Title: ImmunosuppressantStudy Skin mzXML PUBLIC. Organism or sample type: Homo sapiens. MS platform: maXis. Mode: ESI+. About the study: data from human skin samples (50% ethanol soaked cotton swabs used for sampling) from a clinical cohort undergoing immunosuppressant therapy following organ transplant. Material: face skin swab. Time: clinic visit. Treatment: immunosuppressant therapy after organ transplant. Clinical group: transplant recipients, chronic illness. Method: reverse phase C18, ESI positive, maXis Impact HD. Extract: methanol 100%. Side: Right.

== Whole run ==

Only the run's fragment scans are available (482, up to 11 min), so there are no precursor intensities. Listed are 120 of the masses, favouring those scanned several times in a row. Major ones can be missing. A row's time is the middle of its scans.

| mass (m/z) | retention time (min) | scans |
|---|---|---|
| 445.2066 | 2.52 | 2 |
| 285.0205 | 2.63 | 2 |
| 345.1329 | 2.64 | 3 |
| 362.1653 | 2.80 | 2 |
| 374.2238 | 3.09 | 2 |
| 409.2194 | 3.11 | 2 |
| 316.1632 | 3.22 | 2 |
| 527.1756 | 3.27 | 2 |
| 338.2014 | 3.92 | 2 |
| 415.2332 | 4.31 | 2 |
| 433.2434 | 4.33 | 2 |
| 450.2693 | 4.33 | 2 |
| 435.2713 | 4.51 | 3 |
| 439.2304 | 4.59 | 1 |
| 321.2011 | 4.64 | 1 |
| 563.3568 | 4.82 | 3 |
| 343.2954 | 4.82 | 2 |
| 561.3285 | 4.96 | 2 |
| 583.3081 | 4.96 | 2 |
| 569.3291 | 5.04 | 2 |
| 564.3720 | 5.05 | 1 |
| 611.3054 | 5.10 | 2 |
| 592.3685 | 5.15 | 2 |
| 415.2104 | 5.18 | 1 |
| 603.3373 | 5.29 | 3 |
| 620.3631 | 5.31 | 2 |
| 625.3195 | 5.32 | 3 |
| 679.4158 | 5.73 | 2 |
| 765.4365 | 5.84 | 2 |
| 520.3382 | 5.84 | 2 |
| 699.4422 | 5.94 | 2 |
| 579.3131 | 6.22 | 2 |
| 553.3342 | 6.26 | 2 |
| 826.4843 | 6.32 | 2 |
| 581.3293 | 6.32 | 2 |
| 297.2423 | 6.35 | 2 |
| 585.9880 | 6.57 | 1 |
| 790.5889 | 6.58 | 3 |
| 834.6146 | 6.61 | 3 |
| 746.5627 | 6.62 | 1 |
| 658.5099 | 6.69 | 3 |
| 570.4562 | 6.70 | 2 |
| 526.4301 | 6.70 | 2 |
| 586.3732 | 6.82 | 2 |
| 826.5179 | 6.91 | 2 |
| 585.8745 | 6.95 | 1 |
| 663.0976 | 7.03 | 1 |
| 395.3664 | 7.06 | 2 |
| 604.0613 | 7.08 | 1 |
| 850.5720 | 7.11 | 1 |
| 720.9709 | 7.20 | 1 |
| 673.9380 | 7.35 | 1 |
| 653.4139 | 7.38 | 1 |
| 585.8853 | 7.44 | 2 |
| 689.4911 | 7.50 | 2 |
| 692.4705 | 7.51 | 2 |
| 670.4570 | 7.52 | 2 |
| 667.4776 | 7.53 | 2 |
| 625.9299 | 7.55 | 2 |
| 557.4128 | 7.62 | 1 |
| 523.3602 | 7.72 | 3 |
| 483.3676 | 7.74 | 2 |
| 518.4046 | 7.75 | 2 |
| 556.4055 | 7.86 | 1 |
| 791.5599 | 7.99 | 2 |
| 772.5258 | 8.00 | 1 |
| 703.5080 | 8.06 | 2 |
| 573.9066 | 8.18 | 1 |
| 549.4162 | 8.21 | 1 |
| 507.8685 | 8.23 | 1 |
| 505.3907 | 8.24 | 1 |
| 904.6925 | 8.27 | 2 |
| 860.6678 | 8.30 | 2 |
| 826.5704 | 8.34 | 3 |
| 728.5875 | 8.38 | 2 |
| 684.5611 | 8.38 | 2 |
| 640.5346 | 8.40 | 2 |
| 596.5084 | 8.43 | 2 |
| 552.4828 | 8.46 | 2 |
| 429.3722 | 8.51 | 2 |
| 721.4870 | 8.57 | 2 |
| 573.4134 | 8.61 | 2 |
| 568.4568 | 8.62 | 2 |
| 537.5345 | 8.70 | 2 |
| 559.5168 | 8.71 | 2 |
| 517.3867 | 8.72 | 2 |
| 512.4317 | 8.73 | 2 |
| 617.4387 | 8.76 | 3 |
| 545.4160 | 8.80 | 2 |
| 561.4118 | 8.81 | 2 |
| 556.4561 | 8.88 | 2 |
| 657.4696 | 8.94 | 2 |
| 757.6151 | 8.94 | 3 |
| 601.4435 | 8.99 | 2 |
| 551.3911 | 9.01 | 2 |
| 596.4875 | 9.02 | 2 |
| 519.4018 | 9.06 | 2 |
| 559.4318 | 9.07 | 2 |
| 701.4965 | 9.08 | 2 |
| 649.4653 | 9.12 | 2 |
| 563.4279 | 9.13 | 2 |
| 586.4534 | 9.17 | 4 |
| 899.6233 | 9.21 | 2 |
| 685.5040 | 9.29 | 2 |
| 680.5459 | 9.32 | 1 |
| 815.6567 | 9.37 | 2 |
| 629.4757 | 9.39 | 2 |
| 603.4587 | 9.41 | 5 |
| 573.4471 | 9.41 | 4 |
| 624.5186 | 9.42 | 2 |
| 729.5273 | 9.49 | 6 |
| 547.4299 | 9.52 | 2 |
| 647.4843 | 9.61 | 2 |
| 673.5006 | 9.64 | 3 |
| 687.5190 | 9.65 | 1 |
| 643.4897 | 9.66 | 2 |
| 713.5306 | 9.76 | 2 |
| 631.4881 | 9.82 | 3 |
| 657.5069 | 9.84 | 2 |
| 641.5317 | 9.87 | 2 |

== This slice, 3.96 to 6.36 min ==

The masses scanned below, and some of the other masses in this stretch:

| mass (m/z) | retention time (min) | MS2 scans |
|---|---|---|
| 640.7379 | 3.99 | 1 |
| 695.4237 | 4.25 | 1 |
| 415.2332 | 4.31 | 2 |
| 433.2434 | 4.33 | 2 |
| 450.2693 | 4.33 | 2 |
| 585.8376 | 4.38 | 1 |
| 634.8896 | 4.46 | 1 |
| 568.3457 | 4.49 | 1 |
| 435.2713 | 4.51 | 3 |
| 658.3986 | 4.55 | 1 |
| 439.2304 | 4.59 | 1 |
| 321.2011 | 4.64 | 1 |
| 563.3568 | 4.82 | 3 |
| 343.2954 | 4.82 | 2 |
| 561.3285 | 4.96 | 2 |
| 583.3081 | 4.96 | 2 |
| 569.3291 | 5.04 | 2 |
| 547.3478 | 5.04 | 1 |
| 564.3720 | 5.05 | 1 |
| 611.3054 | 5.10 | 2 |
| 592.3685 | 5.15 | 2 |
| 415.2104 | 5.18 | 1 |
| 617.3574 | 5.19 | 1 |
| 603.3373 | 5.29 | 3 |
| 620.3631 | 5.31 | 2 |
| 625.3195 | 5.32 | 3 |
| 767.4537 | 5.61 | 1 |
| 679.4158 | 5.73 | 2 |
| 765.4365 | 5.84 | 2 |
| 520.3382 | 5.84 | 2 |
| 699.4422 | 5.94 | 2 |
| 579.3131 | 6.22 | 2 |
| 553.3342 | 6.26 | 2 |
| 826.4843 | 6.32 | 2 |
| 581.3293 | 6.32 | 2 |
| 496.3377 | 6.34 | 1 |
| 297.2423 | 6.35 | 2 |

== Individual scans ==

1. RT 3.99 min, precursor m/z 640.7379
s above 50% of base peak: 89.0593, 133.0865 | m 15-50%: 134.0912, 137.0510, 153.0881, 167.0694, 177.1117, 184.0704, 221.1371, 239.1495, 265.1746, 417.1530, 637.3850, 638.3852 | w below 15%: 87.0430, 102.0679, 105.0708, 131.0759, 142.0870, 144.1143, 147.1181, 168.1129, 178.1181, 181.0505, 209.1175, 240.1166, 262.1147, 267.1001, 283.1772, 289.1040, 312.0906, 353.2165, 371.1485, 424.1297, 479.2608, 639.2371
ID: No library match. No formula scored well. By mass alone: 142.0870 C7H12NO2+, 105.0708 C8H9+, 89.0593 C4H9O2+.

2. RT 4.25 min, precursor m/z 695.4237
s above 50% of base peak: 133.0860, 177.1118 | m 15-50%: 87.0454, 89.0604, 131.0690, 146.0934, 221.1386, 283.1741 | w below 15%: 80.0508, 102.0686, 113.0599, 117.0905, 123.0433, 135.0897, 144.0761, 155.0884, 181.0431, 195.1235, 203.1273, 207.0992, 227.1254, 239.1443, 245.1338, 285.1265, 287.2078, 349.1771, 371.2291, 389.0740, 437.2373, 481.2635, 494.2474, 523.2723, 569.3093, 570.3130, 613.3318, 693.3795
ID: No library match. No formula scored well. By mass alone: 144.0761 C5H10N3O2+, 89.0604 C4H9O2+.

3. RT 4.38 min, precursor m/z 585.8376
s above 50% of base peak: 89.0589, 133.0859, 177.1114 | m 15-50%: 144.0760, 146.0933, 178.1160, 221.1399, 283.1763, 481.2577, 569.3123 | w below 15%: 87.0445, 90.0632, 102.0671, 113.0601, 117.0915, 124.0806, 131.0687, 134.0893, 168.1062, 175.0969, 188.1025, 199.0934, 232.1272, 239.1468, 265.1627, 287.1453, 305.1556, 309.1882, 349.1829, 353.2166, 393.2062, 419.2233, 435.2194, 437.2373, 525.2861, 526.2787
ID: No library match. No formula scored well. By mass alone: 144.0760 C5H10N3O2+, 117.0915 C6H13O2+, 113.0601 C6H9O2+, 89.0589 C4H9O2+, 87.0445 C4H7O2+.

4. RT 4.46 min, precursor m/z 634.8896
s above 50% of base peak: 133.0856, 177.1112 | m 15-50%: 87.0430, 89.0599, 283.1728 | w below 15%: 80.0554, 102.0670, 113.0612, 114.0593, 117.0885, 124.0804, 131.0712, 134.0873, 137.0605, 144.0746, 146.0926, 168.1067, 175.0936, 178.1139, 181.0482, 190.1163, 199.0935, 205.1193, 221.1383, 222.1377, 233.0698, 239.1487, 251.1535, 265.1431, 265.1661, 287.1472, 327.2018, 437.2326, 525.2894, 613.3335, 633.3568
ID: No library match. No formula scored well. By mass alone: 131.0712 C6H11O3+, 89.0599 C4H9O2+.

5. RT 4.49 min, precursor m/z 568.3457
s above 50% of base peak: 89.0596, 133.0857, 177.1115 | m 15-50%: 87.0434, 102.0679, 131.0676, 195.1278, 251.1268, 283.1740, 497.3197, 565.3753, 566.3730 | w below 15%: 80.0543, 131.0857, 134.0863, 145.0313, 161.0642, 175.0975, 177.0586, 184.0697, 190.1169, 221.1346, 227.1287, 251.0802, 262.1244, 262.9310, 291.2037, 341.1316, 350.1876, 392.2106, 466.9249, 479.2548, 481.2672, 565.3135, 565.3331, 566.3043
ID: Ion formula probably C30H50NO9+. The call may need more than this one scan.
Peak formulas, by exact mass:
  87.0434 C4H7O2+
  89.0596 C4H9O2+
  131.0857 C10H11+
  175.0975 C8H15O4+
  227.1287 C12H19O4+
  251.0802 C12H13NO5+•
  251.1268 C14H19O4+
  262.1244 C18H16NO+
  283.1740 C12H27O7+
  481.2672 C25H39NO8+•

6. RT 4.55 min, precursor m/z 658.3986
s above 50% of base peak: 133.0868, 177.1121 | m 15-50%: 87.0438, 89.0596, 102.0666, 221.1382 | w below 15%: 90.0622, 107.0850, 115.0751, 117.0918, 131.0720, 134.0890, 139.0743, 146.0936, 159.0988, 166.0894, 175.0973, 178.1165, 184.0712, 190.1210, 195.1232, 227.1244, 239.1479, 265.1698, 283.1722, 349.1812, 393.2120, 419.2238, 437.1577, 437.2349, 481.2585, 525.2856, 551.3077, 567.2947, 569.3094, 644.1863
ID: Ion formula probably C30H60NO14+.
Peak formulas, by exact mass:
  87.0438 C4H7O2+
  89.0596 C4H9O2+
  107.0850 C8H11+
  115.0751 C6H11O2+
  117.0918 C6H13O2+
  131.0720 C9H9N+•
  175.0973 C8H15O4+
  195.1232 C8H19O5+
  221.1382 C10H21O5+
  239.1479 C10H23O6+
  349.1812 C23H25O3+
  393.2120 C18H33O9+

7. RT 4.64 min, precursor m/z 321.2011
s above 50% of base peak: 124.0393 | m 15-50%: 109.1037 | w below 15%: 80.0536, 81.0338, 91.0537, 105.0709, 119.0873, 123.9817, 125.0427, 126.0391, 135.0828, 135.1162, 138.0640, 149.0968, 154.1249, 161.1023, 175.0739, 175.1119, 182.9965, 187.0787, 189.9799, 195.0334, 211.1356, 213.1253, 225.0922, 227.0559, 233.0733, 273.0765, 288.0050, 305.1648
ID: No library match. No formula scored well. By mass alone: 149.0968 C10H13O+, 135.1162 C10H15+, 105.0709 C8H9+, 91.0537 C7H7+, 81.0338 C5H5O+.

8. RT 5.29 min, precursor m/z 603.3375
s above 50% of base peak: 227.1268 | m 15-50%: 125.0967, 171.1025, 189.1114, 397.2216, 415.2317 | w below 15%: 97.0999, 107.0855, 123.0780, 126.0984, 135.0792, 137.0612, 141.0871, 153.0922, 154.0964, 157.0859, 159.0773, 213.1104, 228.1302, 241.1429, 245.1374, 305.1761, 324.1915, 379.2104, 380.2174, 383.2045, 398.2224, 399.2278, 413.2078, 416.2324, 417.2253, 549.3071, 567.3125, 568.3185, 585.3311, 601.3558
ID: Ion formula probably C30H51O12+.
Peak formulas, by exact mass:
  107.0855 C8H11+
  125.0967 C8H13O+
  157.0859 C8H13O3+
  171.1025 C9H15O3+
  189.1114 C9H17O4+
  227.1268 C12H19O4+
  241.1429 C13H21O4+
  245.1374 C12H21O5+
  305.1761 C18H25O4+
  379.2104 C21H31O6+
  383.2045 C20H31O7+
  397.2216 C21H33O7+
  415.2317 C21H35O8+ (C9H16O4 lost)
  549.3071 C30H45O9+ (3 H2O lost)
  585.3311 C30H49O11+ (H2O lost)

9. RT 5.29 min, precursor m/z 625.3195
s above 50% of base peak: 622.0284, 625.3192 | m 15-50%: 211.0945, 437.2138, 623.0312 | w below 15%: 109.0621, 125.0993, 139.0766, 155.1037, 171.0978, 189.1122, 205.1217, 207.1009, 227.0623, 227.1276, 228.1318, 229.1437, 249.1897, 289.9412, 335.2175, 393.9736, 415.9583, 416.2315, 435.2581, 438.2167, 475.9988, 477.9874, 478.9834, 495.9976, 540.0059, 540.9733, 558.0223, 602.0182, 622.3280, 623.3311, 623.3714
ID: Composition C30H50NaO12+; not identified further.

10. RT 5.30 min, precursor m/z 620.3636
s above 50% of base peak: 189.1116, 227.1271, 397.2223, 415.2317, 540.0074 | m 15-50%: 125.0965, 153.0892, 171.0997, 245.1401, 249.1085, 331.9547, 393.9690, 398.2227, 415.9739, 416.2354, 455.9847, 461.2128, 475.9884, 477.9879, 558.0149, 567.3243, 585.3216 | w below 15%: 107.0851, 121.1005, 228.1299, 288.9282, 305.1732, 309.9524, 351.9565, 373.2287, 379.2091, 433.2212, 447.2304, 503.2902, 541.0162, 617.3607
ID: Composition C30H54NO12+; not identified further. Some main peaks are unassigned, so the spectrum may be mixed.

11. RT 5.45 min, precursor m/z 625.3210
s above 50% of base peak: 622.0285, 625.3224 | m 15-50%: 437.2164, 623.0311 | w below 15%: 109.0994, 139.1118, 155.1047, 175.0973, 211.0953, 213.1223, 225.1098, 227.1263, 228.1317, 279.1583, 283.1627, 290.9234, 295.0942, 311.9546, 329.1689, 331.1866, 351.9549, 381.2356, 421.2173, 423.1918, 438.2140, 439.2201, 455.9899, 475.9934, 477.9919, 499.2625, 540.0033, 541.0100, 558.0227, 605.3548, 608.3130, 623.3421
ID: Composition C30H50NaO12+; not identified further. Some main peaks are unassigned, so the spectrum may be mixed.

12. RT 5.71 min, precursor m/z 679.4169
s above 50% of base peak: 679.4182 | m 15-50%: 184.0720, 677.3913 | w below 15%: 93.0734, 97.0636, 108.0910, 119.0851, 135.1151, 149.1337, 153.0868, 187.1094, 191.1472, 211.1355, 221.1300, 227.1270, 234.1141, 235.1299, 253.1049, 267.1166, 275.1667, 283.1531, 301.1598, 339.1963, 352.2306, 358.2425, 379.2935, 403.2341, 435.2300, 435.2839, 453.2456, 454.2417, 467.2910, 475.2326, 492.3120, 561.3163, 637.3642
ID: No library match. No formula scored well. By mass alone: 119.0851 C9H11+.

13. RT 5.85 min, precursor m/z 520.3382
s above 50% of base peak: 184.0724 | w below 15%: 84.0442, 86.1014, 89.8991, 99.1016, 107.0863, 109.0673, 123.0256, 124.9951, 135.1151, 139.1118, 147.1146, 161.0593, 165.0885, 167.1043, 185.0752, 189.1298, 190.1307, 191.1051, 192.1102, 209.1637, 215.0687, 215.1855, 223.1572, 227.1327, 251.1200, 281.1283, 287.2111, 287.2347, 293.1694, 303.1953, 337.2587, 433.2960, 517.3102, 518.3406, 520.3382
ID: Tentatively the lipid LPC 18:2 (C26H50NO7P, [M+H]+).
Peak formulas, by exact mass:
  84.0442 C4H6NO+
  107.0863 C8H11+
  139.1118 C9H15O+
  161.0593 C10H9O2+
  184.0724 C5H15NO4P+
  215.0687 C6H16O6P+
  520.3382 C26H51NO7P+ (precursor)

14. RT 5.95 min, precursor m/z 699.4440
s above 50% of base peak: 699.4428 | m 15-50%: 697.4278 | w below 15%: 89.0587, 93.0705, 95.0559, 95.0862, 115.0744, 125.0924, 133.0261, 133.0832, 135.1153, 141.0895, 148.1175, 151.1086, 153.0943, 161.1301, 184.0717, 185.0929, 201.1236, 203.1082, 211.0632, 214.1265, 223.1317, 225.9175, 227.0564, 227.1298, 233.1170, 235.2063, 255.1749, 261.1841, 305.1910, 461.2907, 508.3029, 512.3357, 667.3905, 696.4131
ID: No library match. No formula scored well. By mass alone: 95.0862 C7H11+, 93.0705 C7H9+.

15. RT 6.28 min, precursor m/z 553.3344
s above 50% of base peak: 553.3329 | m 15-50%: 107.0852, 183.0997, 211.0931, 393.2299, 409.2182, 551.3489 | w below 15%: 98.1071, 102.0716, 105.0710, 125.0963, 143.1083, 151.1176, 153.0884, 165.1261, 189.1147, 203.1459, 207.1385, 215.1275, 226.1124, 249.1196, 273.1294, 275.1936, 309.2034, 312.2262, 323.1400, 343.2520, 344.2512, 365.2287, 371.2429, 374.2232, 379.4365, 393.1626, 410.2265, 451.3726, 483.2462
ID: Composition C28H50NaO9+; not identified further. This ion alone may not settle the call.

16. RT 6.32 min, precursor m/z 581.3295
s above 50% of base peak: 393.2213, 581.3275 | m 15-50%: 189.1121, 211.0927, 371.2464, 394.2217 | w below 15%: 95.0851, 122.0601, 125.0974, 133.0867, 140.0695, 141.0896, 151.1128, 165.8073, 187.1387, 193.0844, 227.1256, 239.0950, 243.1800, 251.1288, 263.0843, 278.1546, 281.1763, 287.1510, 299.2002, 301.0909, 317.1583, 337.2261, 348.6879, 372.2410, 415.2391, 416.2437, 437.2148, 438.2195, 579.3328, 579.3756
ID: Ion formula probably C29H50NaO10+. A better scan would help confirm this.

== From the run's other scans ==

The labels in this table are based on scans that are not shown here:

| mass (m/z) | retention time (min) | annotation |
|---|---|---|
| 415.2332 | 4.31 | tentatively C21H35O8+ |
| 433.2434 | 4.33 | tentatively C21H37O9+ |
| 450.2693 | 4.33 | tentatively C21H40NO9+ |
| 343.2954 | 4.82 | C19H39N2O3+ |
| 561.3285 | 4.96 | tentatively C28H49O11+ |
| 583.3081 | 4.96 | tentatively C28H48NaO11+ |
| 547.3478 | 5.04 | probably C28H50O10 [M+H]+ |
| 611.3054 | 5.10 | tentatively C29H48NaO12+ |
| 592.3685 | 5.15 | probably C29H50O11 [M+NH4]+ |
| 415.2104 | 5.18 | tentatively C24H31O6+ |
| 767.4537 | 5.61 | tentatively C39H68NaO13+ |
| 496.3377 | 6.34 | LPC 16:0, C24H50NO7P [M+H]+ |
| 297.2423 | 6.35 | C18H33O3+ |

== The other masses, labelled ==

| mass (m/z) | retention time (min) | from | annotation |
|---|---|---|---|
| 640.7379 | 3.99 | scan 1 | not assigned |
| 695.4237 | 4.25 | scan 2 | not assigned |
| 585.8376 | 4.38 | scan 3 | not assigned |
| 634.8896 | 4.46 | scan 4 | not assigned |
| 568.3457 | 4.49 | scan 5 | tentatively C30H50NO9+ |
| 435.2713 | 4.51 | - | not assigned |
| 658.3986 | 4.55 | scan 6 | tentatively C30H60NO14+ |
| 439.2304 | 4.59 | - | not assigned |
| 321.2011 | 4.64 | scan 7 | not assigned |
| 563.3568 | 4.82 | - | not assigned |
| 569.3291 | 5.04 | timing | probably [M+Na]+ of the molecule that gives 547.3478 (C28H50O10) |
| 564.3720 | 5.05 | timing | probably [M+NH4]+ of the molecule that gives 547.3478 (C28H50O10) |
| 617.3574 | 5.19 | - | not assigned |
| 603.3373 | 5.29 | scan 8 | tentatively C30H51O12+ |
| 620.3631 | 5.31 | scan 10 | probably C30H54NO12+ (the spectrum may be mixed) |
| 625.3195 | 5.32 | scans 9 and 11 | probably C30H50NaO12+ |
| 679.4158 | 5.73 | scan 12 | not assigned |
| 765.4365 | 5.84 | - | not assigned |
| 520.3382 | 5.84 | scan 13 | tentatively LPC 18:2, C26H50NO7P [M+H]+ |
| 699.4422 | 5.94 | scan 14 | not assigned |
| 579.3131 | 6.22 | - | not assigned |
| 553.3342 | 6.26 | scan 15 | probably C28H50NaO9+ |
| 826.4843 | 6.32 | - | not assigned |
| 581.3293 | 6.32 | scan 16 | tentatively C29H50NaO10+ |

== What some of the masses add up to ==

- At 5.04 min, 3 masses probably come from one molecule, C28H50O10: 547.3478 [M+H]+, 569.3291 [M+Na]+ and 564.3720 [M+NH4]+.